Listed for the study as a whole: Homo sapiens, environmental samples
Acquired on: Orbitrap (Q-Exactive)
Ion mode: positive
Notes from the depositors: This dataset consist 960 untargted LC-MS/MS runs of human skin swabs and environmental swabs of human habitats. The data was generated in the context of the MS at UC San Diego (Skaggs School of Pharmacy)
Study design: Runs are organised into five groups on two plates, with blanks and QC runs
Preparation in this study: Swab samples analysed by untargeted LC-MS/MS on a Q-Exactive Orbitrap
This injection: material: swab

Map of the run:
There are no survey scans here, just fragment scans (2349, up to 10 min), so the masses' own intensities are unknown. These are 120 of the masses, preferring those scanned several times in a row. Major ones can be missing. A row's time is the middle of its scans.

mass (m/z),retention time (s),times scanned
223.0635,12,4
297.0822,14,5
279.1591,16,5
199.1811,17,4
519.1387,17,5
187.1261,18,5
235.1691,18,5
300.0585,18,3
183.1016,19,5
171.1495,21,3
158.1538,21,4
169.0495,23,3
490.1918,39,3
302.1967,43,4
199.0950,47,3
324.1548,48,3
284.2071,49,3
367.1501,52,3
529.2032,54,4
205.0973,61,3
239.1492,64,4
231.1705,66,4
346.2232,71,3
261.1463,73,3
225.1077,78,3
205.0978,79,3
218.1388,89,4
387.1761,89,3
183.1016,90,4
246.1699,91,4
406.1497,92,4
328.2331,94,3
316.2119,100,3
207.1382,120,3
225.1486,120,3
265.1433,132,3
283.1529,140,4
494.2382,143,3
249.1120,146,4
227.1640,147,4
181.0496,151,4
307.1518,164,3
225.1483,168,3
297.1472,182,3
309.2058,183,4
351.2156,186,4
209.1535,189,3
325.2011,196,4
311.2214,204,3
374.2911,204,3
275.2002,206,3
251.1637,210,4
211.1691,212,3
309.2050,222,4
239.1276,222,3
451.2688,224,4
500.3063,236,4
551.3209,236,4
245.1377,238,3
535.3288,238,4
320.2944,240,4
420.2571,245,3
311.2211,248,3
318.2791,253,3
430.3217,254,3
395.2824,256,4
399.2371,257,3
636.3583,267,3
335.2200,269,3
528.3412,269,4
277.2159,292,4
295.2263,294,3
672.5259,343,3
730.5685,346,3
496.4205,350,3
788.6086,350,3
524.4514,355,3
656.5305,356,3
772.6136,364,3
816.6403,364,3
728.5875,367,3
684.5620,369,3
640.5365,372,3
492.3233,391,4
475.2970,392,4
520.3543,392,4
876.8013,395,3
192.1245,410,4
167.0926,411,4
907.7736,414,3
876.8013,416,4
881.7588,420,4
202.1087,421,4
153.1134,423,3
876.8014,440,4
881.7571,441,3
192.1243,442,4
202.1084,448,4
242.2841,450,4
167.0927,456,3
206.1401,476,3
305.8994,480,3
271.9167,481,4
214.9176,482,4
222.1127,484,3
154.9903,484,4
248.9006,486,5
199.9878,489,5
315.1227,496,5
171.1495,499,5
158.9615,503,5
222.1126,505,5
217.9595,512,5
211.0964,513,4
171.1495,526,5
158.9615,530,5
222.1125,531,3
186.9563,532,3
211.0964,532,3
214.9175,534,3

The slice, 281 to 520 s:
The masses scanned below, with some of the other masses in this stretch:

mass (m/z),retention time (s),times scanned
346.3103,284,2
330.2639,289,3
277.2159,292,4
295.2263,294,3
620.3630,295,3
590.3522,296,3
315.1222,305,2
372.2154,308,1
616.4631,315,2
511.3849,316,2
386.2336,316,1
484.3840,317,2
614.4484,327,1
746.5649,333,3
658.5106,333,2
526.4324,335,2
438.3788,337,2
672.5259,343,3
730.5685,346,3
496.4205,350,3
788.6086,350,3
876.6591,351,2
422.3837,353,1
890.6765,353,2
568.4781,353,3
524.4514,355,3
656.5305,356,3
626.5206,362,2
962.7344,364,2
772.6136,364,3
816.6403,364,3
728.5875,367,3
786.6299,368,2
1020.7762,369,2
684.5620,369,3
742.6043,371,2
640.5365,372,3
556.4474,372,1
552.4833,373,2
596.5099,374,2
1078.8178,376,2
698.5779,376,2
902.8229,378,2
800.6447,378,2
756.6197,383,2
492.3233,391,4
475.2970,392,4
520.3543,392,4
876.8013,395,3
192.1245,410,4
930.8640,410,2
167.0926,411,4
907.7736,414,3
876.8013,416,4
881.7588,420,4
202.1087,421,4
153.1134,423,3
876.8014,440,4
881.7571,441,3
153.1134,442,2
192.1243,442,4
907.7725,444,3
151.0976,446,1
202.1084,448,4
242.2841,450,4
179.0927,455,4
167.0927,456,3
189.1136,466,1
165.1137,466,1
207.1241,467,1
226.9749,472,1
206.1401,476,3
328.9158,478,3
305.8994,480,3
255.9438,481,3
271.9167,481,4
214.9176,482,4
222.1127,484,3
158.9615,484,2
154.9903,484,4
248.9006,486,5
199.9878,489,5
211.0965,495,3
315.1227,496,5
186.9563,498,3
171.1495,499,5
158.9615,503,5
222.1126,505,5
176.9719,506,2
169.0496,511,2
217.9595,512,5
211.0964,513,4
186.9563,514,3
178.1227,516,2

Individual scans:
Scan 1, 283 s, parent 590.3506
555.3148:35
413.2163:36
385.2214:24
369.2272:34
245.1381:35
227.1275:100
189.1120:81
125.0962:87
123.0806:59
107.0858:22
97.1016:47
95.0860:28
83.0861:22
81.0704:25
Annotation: Best ion formula, uncertain: C29H52NO11+.
Peak formulas, by exact mass: 81.0704 C6H9+; 83.0861 C6H11+; 95.0860 C7H11+; 97.1016 C7H13+; 107.0858 C8H11+; 123.0806 C8H11O+; 125.0962 C8H13O+; 189.1120 C9H17O4+; 227.1275 C12H19O4+; 245.1381 C12H21O5+; 369.2272 C20H33O6+; 385.2214 C20H33O7+; 413.2163 C21H33O8+; 555.3148 C29H47O10+ (H2O + NH3 lost)

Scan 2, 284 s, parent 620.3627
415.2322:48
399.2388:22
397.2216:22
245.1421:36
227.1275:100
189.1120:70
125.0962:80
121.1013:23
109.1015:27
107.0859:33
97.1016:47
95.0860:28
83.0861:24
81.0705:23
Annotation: Best ion formula, uncertain: C30H54NO12+.
Peak formulas, by exact mass: 81.0705 C6H9+; 83.0861 C6H11+; 95.0860 C7H11+; 97.1016 C7H13+; 107.0859 C8H11+; 109.1015 C8H13+; 121.1013 C9H13+; 125.0962 C8H13O+; 189.1120 C9H17O4+; 227.1275 C12H19O4+; 245.1421 C15H19NO2+•; 397.2216 C21H33O7+; 399.2388 C21H35O7+; 415.2322 C21H35O8+

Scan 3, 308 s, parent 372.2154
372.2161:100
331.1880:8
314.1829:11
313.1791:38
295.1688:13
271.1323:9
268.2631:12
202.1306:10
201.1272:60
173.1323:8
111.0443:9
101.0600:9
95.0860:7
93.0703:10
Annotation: Fragments with one fitting formula: 173.1323 C13H17+, 111.0443 C6H7O2+, 101.0600 C5H9O2+, 95.0860 C7H11+, 93.0703 C7H9+. Ranked ion formulas (unconfirmed): C22H30NO4+, score 0.19.

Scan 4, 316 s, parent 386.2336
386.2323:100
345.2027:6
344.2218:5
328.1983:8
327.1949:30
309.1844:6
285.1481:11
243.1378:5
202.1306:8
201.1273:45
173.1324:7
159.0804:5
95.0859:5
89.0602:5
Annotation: Composition C23H32NO4+; not identified further.
Peak formulas, by exact mass: 95.0859 C7H11+; 159.0804 C11H11O+; 173.1324 C13H17+; 201.1273 C14H17O+; 243.1378 C16H19O2+; 285.1481 C18H21O3+; 309.1844 C21H25O2+ (C2H7NO2 lost); 327.1949 C21H27O3+ (C2H5NO lost); 344.2218 C21H30NO3+ (C2H2O lost); 386.2323 precursor

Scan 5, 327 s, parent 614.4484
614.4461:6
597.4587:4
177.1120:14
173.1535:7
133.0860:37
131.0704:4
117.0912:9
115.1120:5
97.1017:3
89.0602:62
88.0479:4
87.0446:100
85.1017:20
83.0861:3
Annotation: C30H64NO11+; most likely C30H60O11 as [M+NH4]+. No structure assigned.
Peak formulas, by exact mass: 85.1017 C6H13+; 87.0446 C4H7O2+; 89.0602 C4H9O2+; 115.1120 C7H15O+; 117.0912 C6H13O2+; 131.0704 C6H11O3+; 133.0860 C6H13O3+; 173.1535 C10H21O2+; 177.1120 C8H17O4+; 614.4461 precursor
Possible structures for C30H60O11 [M+NH4]+ (probability): CCCCCCCCCCOCCOCCOCCOCCOCCOCCOCCOCCOCCOC(C)=O (49%); something else (51%)

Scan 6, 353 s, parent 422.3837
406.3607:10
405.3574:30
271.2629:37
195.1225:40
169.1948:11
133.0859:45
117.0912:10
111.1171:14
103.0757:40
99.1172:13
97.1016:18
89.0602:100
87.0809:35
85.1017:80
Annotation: C23H52NO5+; most likely C23H48O5 as [M+NH4]+. No structure assigned. Likely class: Organooxygen compounds.
Peak formulas, by exact mass: 85.1017 C6H13+; 87.0809 C5H11O+; 97.1016 C7H13+; 99.1172 C7H15+; 103.0757 C5H11O2+; 111.1171 C8H15+; 117.0912 C6H13O2+; 169.1948 C12H25+; 195.1225 C8H19O5+; 405.3574 C23H49O5+ (NH3 lost)
Possible structures for C23H48O5 [M+NH4]+ (probability): 2-[2-[2-(2-pentadecoxyethoxy)ethoxy]ethoxy]ethanol, CCCCCCCCCCCCCCCOCCOCCOCCOCCO (55%); something else (45%)

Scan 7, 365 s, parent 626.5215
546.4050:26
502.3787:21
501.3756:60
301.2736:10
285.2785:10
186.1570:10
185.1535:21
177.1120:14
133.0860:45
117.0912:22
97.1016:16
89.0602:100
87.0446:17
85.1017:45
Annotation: C33H72NO9+; most likely C33H68O9 as [M+NH4]+. No structure assigned. A better scan would help confirm this.
Peak formulas, by exact mass: 85.1017 C6H13+; 87.0446 C4H7O2+; 97.1016 C7H13+; 117.0912 C6H13O2+; 185.1535 C11H21O2+; 285.2785 C18H37O2+; 301.2736 C18H37O3+

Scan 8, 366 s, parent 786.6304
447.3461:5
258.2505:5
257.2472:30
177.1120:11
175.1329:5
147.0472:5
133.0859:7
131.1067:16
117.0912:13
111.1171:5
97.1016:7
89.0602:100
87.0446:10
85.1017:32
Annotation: Tentatively CCCCCCCCCCCCCCOCC(C)OCC(C)OCC(C)OCC(C)OCC(C)OCCOCCOCCOCCOCCOCCO or a related isomer (C41H84O12, [M+NH4]+). Likely class: Organooxygen compounds.
Peak formulas, by exact mass: 85.1017 C6H13+; 87.0446 C4H7O2+; 97.1016 C7H13+; 111.1171 C8H15+; 117.0912 C6H13O2+; 131.1067 C7H15O2+; 175.1329 C9H19O3+; 257.2472 C16H33O2+
Possible structures for C41H84O12 [M+NH4]+ (probability): CCCCCCCCCCCCCCOCC(C)OCC(C)OCC(C)OCC(C)OCC(C)OCCOCCOCCOCCOCCOCCO (12%); something else (88%)

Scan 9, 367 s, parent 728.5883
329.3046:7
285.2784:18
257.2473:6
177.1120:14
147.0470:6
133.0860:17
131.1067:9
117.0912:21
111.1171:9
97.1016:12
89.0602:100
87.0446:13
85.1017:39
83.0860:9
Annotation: Tentatively CCCCCCCCCCCCOCC(C)OCC(C)OCC(C)OCC(C)OCC(C)OCC(C)OCCOCCOCCOCCO or a related isomer (C38H78O11, [M+NH4]+).
Peak formulas, by exact mass: 83.0860 C6H11+; 85.1017 C6H13+; 87.0446 C4H7O2+; 97.1016 C7H13+; 111.1171 C8H15+; 117.0912 C6H13O2+; 131.1067 C7H15O2+; 257.2473 C16H33O2+; 285.2784 C18H37O2+; 329.3046 C20H41O3+

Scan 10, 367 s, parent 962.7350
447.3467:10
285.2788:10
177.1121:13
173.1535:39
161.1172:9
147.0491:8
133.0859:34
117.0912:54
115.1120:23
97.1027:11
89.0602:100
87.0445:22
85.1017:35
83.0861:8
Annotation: C49H104NO16+; most likely C49H100O16 as [M+NH4]+. No structure assigned.
Peak formulas, by exact mass: 83.0861 C6H11+; 85.1017 C6H13+; 87.0445 C4H7O2+; 89.0602 C4H9O2+; 115.1120 C7H15O+; 117.0912 C6H13O2+; 133.0859 C6H13O3+; 161.1172 C8H17O3+; 173.1535 C10H21O2+; 177.1121 C8H17O4+; 285.2788 C18H37O2+; 447.3467 C28H47O4+

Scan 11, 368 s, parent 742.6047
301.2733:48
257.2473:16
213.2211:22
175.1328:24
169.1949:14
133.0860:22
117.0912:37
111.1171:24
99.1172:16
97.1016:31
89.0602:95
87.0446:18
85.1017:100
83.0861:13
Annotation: C39H84NO11+; most likely C39H80O11 as [M+NH4]+. No structure assigned. Likely class: Organooxygen compounds.
Peak formulas, by exact mass: 83.0861 C6H11+; 85.1017 C6H13+; 87.0446 C4H7O2+; 97.1016 C7H13+; 99.1172 C7H15+; 111.1171 C8H15+; 117.0912 C6H13O2+; 169.1949 C12H25+; 175.1328 C9H19O3+; 213.2211 C14H29O+; 257.2473 C16H33O2+; 301.2733 C18H37O3+

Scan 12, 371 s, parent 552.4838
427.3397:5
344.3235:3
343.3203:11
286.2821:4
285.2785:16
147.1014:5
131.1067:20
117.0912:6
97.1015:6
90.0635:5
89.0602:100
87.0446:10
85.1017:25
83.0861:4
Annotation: C30H66NO7+; most likely C30H62O7 as [M+NH4]+. No structure assigned.
Peak formulas, by exact mass: 83.0861 C6H11+; 85.1017 C6H13+; 87.0446 C4H7O2+; 97.1015 C7H13+; 117.0912 C6H13O2+; 131.1067 C7H15O2+; 147.1014 C7H15O3+; 285.2785 C18H37O2+
Possible structures for C30H62O7 [M+NH4]+ (probability): CCCCCCCCCCCCCCOCC(C)OCC(C)OCC(C)OCC(C)OCCOCCO (7%); CCCCCCCCCCCCCCOCCOCCOCC(C)OCC(C)OCC(C)OCC(C)O (in silico) (4%); something else (89%)

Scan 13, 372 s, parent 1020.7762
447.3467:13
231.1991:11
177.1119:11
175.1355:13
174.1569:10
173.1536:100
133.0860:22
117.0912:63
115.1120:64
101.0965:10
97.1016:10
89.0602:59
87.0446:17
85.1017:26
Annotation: Best ion formula, uncertain: C52H110NO17+.
Peak formulas, by exact mass: 85.1017 C6H13+; 87.0446 C4H7O2+; 89.0602 C4H9O2+; 97.1016 C7H13+; 101.0965 C6H13O+; 115.1120 C7H15O+; 117.0912 C6H13O2+; 133.0860 C6H13O3+; 173.1536 C10H21O2+; 175.1355 C12H17N+•; 177.1119 C8H17O4+; 231.1991 C16H25N+•; 447.3467 C28H47O4+
Possible structures for C52H106O17 [M+NH4]+ (probability): CCCCOCC(C)OCC(C)OCC(C)OCC(C)OCC(C)OCC(C)OCC(C)OCC(C)OCC(C)OCC(C)OCC(C)OCC(C)OCC(C)OCC(C)OCC(C)OCC(C)O (31%); something else (69%)

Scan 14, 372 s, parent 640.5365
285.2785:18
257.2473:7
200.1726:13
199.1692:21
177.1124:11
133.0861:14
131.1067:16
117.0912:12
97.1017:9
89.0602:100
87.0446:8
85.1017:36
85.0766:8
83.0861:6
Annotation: Tentatively CCCCCCCCCCCCCCCOCC(C)OCC(C)OCC(C)OCCOCCOCCOCCOCCO or a related isomer (C34H70O9, [M+NH4]+).
Peak formulas, by exact mass: 83.0861 C6H11+; 85.1017 C6H13+; 87.0446 C4H7O2+; 97.1017 C7H13+; 117.0912 C6H13O2+; 131.1067 C7H15O2+; 199.1692 C12H23O2+; 257.2473 C16H33O2+; 285.2785 C18H37O2+

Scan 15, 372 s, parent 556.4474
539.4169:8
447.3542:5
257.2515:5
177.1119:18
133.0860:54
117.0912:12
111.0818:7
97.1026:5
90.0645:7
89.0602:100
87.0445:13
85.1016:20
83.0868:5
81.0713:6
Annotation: Fragments with one fitting formula: 133.0860 C6H13O3+, 117.0912 C6H13O2+, 89.0602 C4H9O2+, 87.0445 C4H7O2+, 85.1016 C6H13+. Commonly read as 133.0860 (polyethylene glycol unit), 89.0602 (polyethylene glycol unit), though other structures fit.

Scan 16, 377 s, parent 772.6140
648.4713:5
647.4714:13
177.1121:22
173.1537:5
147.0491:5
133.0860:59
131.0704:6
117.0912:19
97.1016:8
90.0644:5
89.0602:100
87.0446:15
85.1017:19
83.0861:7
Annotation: Best ion formula, uncertain: C40H86NO12+.
Peak formulas, by exact mass: 83.0861 C6H11+; 85.1017 C6H13+; 87.0446 C4H7O2+; 89.0602 C4H9O2+; 97.1016 C7H13+; 117.0912 C6H13O2+; 131.0704 C6H11O3+; 133.0860 C6H13O3+; 173.1537 C10H21O2+; 177.1121 C8H17O4+
Possible structures for C40H82O12 [M+NH4]+ (probability): CCCCCCCCCCCCCCCCCCOCCOCCOCCOCCOCCOCCOCCOCCOCCOCCOCCO (35%); something else (65%)

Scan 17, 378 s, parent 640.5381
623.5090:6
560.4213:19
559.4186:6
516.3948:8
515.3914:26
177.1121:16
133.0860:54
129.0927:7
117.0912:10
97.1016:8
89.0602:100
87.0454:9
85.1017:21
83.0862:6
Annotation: Tentatively CCCCCCCCCCCCCCCCCCOCCOCCOCCOCCOCCOCCOCCOCCO or a related isomer (C34H70O9, [M+NH4]+).
Peak formulas, by exact mass: 83.0862 C6H11+; 85.1017 C6H13+; 97.1016 C7H13+; 117.0912 C6H13O2+; 623.5090 C34H71O9+ (NH3 lost)

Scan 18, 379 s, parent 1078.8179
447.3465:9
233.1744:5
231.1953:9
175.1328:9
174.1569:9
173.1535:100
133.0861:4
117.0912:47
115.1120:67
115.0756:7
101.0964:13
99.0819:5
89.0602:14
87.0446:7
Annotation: Fragments with one fitting formula: 117.0912 C6H13O2+, 115.1120 C7H15O+, 115.0756 C6H11O2+, 101.0964 C6H13O+, 89.0602 C4H9O2+, 87.0446 C4H7O2+.

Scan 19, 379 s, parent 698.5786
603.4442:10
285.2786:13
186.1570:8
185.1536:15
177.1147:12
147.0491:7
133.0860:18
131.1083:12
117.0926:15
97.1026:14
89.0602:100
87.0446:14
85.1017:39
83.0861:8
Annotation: C37H80NO10+; most likely C37H76O10 as [M+NH4]+. No structure assigned.
Peak formulas, by exact mass: 83.0861 C6H11+; 85.1017 C6H13+; 87.0446 C4H7O2+; 185.1536 C11H21O2+; 285.2786 C18H37O2+
Possible structures for C37H76O10 [M+NH4]+ (probability): CCCCCCCCCCCCCCOCC(C)OCC(C)OCC(C)OCC(C)OCC(C)OCCOCCOCCOCCO (10%); something else (90%)

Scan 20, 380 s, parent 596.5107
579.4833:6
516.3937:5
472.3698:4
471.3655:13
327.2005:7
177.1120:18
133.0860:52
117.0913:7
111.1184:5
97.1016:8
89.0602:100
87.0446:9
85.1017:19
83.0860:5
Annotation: Tentatively CCCCCCCCCCCCCCCCCCOCCOCCOCCOCCOCCOCCOCCO or a related isomer (C32H66O8, [M+NH4]+).
Peak formulas, by exact mass: 83.0860 C6H11+; 85.1017 C6H13+; 87.0446 C4H7O2+; 97.1016 C7H13+; 117.0913 C6H13O2+; 327.2005 C14H31O8+; 579.4833 C32H67O8+ (NH3 lost)

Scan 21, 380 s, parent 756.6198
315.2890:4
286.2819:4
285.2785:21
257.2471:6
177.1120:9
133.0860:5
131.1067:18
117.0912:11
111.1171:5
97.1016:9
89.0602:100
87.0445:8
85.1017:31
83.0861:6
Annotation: C40H86NO11+; most likely C40H82O11 as [M+NH4]+. No structure assigned.
Peak formulas, by exact mass: 83.0861 C6H11+; 85.1017 C6H13+; 87.0445 C4H7O2+; 97.1016 C7H13+; 111.1171 C8H15+; 117.0912 C6H13O2+; 131.1067 C7H15O2+; 257.2471 C16H33O2+; 285.2785 C18H37O2+; 315.2890 C19H39O3+
Possible structures for C40H82O11 [M+NH4]+ (probability): CCCCCCCCCCCCCCOCCOCCOCCOCCOCCOCCOCCOCCOCCOCCOCCCCCC (in silico) (5%); CCCCCCCCCCCCCCOCC(C)OCC(C)OCC(C)OCC(C)OCC(C)OCC(C)OCCOCCOCCOCCO (5%); something else (90%)

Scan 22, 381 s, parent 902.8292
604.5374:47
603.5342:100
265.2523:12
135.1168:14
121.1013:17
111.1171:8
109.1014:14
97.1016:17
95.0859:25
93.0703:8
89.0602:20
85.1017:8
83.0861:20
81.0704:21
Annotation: Fragments with one fitting formula: 135.1168 C10H15+, 121.1013 C9H13+, 111.1171 C8H15+, 109.1014 C8H13+, 97.1016 C7H13+, 95.0859 C7H11+, 93.0703 C7H9+, 89.0602 C4H9O2+, 85.1017 C6H13+, 83.0861 C6H11+, 81.0704 C6H9+. Commonly read as 89.0602 (polyethylene glycol unit), though other structures fit.

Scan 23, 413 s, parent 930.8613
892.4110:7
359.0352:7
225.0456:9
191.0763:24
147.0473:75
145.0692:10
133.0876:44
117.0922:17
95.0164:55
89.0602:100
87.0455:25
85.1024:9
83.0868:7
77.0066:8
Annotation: Fragments with one fitting formula: 89.0602 C4H9O2+. Commonly read as 89.0602 (polyethylene glycol unit), though other structures fit.

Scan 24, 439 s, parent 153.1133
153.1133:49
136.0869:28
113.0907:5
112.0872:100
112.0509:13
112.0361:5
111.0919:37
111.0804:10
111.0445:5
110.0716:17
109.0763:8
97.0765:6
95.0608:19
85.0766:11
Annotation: Best ion formula, uncertain: C7H13N4+.
Peak formulas, by exact mass: 85.0766 C4H9N2+ (C3H4N2 lost); 95.0608 C5H7N2+ (C2H6N2 lost); 97.0765 C5H9N2+ (C2H4N2 lost); 109.0763 C6H9N2+ (CH4N2 lost); 110.0716 C5H8N3+ (C2H5N lost); 111.0919 C6H11N2+ (CH2N2 lost); 112.0872 C5H10N3+ (C2H3N lost); 136.0869 C7H10N3+ (NH3 lost); 153.1133 precursor

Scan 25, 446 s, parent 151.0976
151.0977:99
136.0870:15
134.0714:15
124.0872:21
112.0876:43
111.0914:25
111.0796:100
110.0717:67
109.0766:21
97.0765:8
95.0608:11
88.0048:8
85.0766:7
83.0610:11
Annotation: Composition C7H11N4+; not identified further.
Peak formulas, by exact mass: 83.0610 C4H7N2+ (C3H4N2 lost); 85.0766 C4H9N2+ (C3H2N2 lost); 95.0608 C5H7N2+ (C2H4N2 lost); 97.0765 C5H9N2+ (C2H2N2 lost); 109.0766 C6H9N2+ (CH2N2 lost); 110.0717 C5H8N3+ (C2H3N lost); 111.0914 C6H11N2+ (CN2 lost); 112.0876 C5H10N3+ (C2HN lost); 124.0872 C6H10N3+ (HCN lost); 134.0714 C7H8N3+ (NH3 lost); 151.0977 precursor

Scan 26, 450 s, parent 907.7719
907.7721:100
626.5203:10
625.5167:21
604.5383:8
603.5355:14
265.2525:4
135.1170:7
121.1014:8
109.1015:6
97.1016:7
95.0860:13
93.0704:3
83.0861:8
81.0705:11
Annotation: Tentative: TG 54:3 (C57H104O6, [M+Na]+).
Peak formulas, by exact mass: 81.0705 C6H9+; 83.0861 C6H11+; 93.0704 C7H9+; 95.0860 C7H11+; 97.1016 C7H13+; 109.1015 C8H13+; 121.1014 C9H13+; 135.1170 C10H15+; 265.2525 C18H33O+; 907.7721 precursor

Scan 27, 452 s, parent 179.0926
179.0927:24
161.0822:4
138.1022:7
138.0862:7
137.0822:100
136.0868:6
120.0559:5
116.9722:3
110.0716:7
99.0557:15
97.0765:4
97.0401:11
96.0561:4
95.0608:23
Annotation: Composition C8H11N4O+; not identified further.
Peak formulas, by exact mass: 95.0608 C5H7N2+ (C3H4N2O lost); 96.0561 C4H6N3+ (C4H5NO lost); 97.0401 C4H5N2O+ (C4H6N2 lost); 97.0765 C5H9N2+ (C3H2N2O lost); 99.0557 C4H7N2O+ (C4H4N2 lost); 110.0716 C5H8N3+ (C3H3NO lost); 120.0559 C6H6N3+ (C2H5NO lost); 136.0868 C7H10N3+ (HNCO lost); 137.0822 C6H9N4+ (C2H2O lost); 179.0927 precursor

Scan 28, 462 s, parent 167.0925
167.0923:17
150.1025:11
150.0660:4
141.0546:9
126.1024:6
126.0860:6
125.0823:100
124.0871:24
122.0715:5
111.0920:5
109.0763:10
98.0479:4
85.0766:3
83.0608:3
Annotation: C7H11N4O+; most likely C7H10N4O as [M+H]+. No structure assigned.
Peak formulas, by exact mass: 109.0763 C6H9N2+ (CH2N2O lost); 111.0920 C6H11N2+ (CN2O lost); 122.0715 C6H8N3+ (CH3NO lost); 124.0871 C6H10N3+ (HNCO lost); 125.0823 C5H9N4+ (C2H2O lost); 150.0660 C7H8N3O+ (NH3 lost); 167.0923 precursor
Possible structures for C7H10N4O [M+H]+ (probability): CC(=O)Nc1nc(C)nc(C)n1 (in silico) (6%); CC(=O)Nc1nnc(C)c(C)n1 (in silico) (5%); N-[6-(methylamino)pyrimidin-4-yl]acetamide, CNc1cc(NC(C)=O)ncn1 (4%); something else (85%)

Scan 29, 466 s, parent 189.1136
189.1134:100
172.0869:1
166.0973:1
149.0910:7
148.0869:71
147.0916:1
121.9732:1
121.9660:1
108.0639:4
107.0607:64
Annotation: Composition C10H13N4+; not identified further.
Peak formulas, by exact mass: 107.0607 C6H7N2+ (C4H6N2 lost); 148.0869 C8H10N3+ (C2H3N lost); 189.1134 precursor

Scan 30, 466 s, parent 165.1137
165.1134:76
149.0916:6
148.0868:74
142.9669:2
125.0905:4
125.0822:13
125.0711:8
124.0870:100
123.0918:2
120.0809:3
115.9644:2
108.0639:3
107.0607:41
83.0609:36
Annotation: Composition C8H13N4+; not identified further.
Peak formulas, by exact mass: 83.0609 C4H7N2+ (C4H6N2 lost); 107.0607 C6H7N2+ (C2H6N2 lost); 124.0870 C6H10N3+ (C2H3N lost); 125.0822 C5H9N4+ (C3H4 lost); 148.0868 C8H10N3+ (NH3 lost); 165.1134 precursor

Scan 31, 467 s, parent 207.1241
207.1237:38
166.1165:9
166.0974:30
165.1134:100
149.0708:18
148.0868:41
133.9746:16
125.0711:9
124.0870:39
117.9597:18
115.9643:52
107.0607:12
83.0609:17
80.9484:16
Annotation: Composition C10H15N4O+; not identified further.
Peak formulas, by exact mass: 83.0609 C4H7N2+; 107.0607 C6H7N2+; 124.0870 C6H10N3+ (C4H5NO lost); 125.0711 C6H9N2O+ (C4H6N2 lost); 148.0868 C8H10N3+ (C2H5NO lost); 149.0708 C8H9N2O+ (C2H6N2 lost); 165.1134 C8H13N4+ (C2H2O lost); 166.0974 C8H12N3O+ (C2H3N lost); 207.1237 precursor

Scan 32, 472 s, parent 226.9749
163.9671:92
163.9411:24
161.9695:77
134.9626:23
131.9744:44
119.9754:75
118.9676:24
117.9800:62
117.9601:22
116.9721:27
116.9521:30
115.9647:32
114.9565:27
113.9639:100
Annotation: Reads as inorganic or metal-containing ion.

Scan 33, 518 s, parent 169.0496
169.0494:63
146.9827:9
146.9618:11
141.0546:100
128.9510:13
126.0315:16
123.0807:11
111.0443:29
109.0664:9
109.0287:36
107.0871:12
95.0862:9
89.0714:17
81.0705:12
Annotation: C8H9O4+; most likely C8H8O4 as [M+H]+. No structure assigned.
Peak formulas, by exact mass: 81.0705 C6H9+ (C2O4 lost); 109.0287 C6H5O2+ (C2H4O2 lost); 111.0443 C6H7O2+ (C2H2O2 lost); 126.0315 C6H6O3+•; 141.0546 C7H9O3+ (CO lost); 169.0494 precursor
Possible structures for C8H8O4 [M+H]+ (probability): 2,5-Dimethoxy-1,4-benzoquinone, COC1=CC(=O)C(OC)=CC1=O (8%); 2,6-Dimethoxyquinone, COC1=CC(=O)C=C(OC)C1=O (7%); 4,5-dimethoxycyclohexa-3,5-diene-1,2-dione, COC1=CC(=O)C(=O)C=C1OC (6%); 3,5-dimethoxycyclohexa-3,5-diene-1,2-dione, COC1=CC(=O)C(=O)C(OC)=C1 (4%); something else (75%)

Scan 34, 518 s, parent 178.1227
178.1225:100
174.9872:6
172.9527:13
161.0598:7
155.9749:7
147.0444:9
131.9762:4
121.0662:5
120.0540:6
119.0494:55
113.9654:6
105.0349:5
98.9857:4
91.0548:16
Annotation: Composition C11H16NO+; not identified further.
Peak formulas, by exact mass: 91.0548 C7H7+ (C4H9NO lost); 119.0494 C8H7O+ (C3H9N lost); 178.1225 precursor

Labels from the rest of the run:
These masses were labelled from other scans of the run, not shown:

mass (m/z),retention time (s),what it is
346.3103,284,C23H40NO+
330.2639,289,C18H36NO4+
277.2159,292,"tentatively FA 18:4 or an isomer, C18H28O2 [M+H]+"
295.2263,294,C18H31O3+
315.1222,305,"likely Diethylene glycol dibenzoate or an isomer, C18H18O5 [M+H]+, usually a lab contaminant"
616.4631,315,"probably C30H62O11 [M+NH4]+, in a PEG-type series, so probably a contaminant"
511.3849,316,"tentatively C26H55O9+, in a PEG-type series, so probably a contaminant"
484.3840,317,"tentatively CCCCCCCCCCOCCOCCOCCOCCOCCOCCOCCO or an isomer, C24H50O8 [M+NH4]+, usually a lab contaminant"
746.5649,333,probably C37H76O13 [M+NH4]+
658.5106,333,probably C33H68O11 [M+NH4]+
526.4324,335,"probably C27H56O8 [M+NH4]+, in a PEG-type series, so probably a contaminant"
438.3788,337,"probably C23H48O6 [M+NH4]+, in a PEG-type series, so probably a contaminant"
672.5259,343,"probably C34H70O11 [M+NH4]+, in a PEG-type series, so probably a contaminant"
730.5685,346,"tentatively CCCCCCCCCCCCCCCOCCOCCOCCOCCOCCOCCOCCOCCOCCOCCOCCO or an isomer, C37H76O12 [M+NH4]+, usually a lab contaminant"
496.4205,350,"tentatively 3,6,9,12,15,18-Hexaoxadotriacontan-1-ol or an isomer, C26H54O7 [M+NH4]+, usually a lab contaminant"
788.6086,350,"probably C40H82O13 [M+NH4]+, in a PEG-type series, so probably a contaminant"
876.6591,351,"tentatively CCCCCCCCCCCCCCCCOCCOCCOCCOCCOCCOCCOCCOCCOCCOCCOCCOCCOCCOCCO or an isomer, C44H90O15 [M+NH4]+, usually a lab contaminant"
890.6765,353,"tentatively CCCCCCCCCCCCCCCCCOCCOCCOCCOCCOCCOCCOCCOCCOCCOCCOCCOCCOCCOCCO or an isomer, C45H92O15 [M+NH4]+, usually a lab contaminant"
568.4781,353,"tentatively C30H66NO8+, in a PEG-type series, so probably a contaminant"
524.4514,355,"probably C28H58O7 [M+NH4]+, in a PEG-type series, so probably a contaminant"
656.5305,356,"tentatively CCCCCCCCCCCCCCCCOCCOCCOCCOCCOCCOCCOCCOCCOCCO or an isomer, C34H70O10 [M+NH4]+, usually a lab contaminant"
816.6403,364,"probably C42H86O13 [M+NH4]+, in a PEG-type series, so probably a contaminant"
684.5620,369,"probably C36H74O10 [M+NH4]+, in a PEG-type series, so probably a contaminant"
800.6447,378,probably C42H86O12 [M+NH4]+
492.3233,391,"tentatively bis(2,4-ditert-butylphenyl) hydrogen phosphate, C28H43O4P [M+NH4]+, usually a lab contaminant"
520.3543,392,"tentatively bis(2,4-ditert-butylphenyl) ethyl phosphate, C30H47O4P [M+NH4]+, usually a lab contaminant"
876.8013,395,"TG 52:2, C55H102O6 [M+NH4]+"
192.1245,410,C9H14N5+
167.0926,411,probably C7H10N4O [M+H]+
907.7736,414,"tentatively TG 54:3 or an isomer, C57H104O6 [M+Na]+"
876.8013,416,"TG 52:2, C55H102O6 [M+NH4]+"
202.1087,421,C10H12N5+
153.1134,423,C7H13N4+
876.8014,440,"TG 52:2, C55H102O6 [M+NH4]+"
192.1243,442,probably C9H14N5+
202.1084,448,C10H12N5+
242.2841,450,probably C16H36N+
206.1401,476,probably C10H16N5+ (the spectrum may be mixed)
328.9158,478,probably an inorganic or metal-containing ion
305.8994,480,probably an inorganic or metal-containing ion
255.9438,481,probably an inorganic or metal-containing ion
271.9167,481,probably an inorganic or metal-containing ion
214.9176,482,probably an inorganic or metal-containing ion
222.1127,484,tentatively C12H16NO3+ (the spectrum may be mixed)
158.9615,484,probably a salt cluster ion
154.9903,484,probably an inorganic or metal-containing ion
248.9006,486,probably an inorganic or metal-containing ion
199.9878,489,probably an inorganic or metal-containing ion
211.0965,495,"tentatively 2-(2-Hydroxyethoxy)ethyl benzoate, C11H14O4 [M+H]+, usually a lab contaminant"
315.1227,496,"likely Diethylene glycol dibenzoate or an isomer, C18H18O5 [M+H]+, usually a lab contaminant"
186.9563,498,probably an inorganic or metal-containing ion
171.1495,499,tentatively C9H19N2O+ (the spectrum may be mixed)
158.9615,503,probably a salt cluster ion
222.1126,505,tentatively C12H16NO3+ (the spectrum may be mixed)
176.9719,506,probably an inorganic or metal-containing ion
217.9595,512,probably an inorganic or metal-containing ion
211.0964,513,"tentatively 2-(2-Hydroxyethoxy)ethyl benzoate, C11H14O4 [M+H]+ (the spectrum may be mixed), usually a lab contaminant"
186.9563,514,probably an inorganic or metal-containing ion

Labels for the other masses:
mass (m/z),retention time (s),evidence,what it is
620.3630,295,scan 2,tentatively C30H54NO12+
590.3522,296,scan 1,tentatively C29H52NO11+
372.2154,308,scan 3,no label
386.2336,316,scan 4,C23H32NO4+
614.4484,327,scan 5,probably C30H60O11 [M+NH4]+
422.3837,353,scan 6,"probably C23H48O5 [M+NH4]+, in a PEG-type series, so probably a contaminant"
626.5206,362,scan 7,"probably C33H68O9 [M+NH4]+, in a PEG-type series, so probably a contaminant"
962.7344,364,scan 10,"probably C49H100O16 [M+NH4]+, in a PEG-type series, so probably a contaminant"
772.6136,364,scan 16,"tentatively C40H86NO12+, in a PEG-type series, so probably a contaminant"
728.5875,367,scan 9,"tentatively CCCCCCCCCCCCOCC(C)OCC(C)OCC(C)OCC(C)OCC(C)OCC(C)OCCOCCOCCOCCO or an isomer, C38H78O11 [M+NH4]+, usually a lab contaminant"
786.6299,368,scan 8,"tentatively CCCCCCCCCCCCCCOCC(C)OCC(C)OCC(C)OCC(C)OCC(C)OCCOCCOCCOCCOCCOCCO or an isomer, C41H84O12 [M+NH4]+, usually a lab contaminant"
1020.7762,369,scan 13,tentatively C52H110NO17+
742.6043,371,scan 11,"probably C39H80O11 [M+NH4]+, in a PEG-type series, so probably a contaminant"
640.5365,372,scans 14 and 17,"tentatively CCCCCCCCCCCCCCCOCC(C)OCC(C)OCC(C)OCCOCCOCCOCCOCCO or an isomer, C34H70O9 [M+NH4]+, usually a lab contaminant"
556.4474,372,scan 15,no label
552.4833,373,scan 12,"probably C30H62O7 [M+NH4]+, in a PEG-type series, so probably a contaminant"
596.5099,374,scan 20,"tentatively CCCCCCCCCCCCCCCCCCOCCOCCOCCOCCOCCOCCOCCO or an isomer, C32H66O8 [M+NH4]+, usually a lab contaminant"
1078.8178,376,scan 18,no label
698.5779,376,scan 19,"probably C37H76O10 [M+NH4]+, in a PEG-type series, so probably a contaminant"
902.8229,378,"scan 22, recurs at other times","no label (perhaps background, or a peak's tail)"
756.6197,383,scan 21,probably C40H82O11 [M+NH4]+
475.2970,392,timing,"probably [M+H]+ of the molecule that gives 492.3233 (C28H43O4P), usually a lab contaminant"
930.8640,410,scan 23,no label
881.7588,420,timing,probably [M+Na]+ of the molecule that gives 876.8013 (TG 52:2)
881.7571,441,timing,probably [M+Na]+ of the molecule that gives 876.8014 (TG 52:2)
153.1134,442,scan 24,tentatively C7H13N4+
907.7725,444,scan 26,"tentatively TG 54:3 or an isomer, C57H104O6 [M+Na]+"
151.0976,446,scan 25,C7H11N4+
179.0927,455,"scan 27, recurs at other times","C8H11N4O+ (perhaps background, or a peak's tail)"
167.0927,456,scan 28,probably C7H10N4O [M+H]+
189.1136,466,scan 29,C10H13N4+
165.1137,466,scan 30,C8H13N4+
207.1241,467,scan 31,C10H15N4O+
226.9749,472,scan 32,probably an inorganic or metal-containing ion
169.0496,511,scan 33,probably C8H8O4 [M+H]+
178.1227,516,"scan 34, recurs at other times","C11H16NO+ (perhaps background, or a peak's tail)"

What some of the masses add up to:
- At 391 s, 2 masses probably come from one molecule, tentatively bis(2,4-ditert-butylphenyl) hydrogen phosphate (C28H43O4P), usually a lab contaminant: 492.3233 [M+NH4]+ and 475.2970 [M+H]+.
- At 416 s, 2 masses probably come from one molecule, TG 52:2 (C55H102O6): 876.8013 [M+NH4]+ and 881.7588 [M+Na]+.
- At 440 s, 2 masses probably come from one molecule, TG 52:2 (C55H102O6): 876.8014 [M+NH4]+ and 881.7571 [M+Na]+.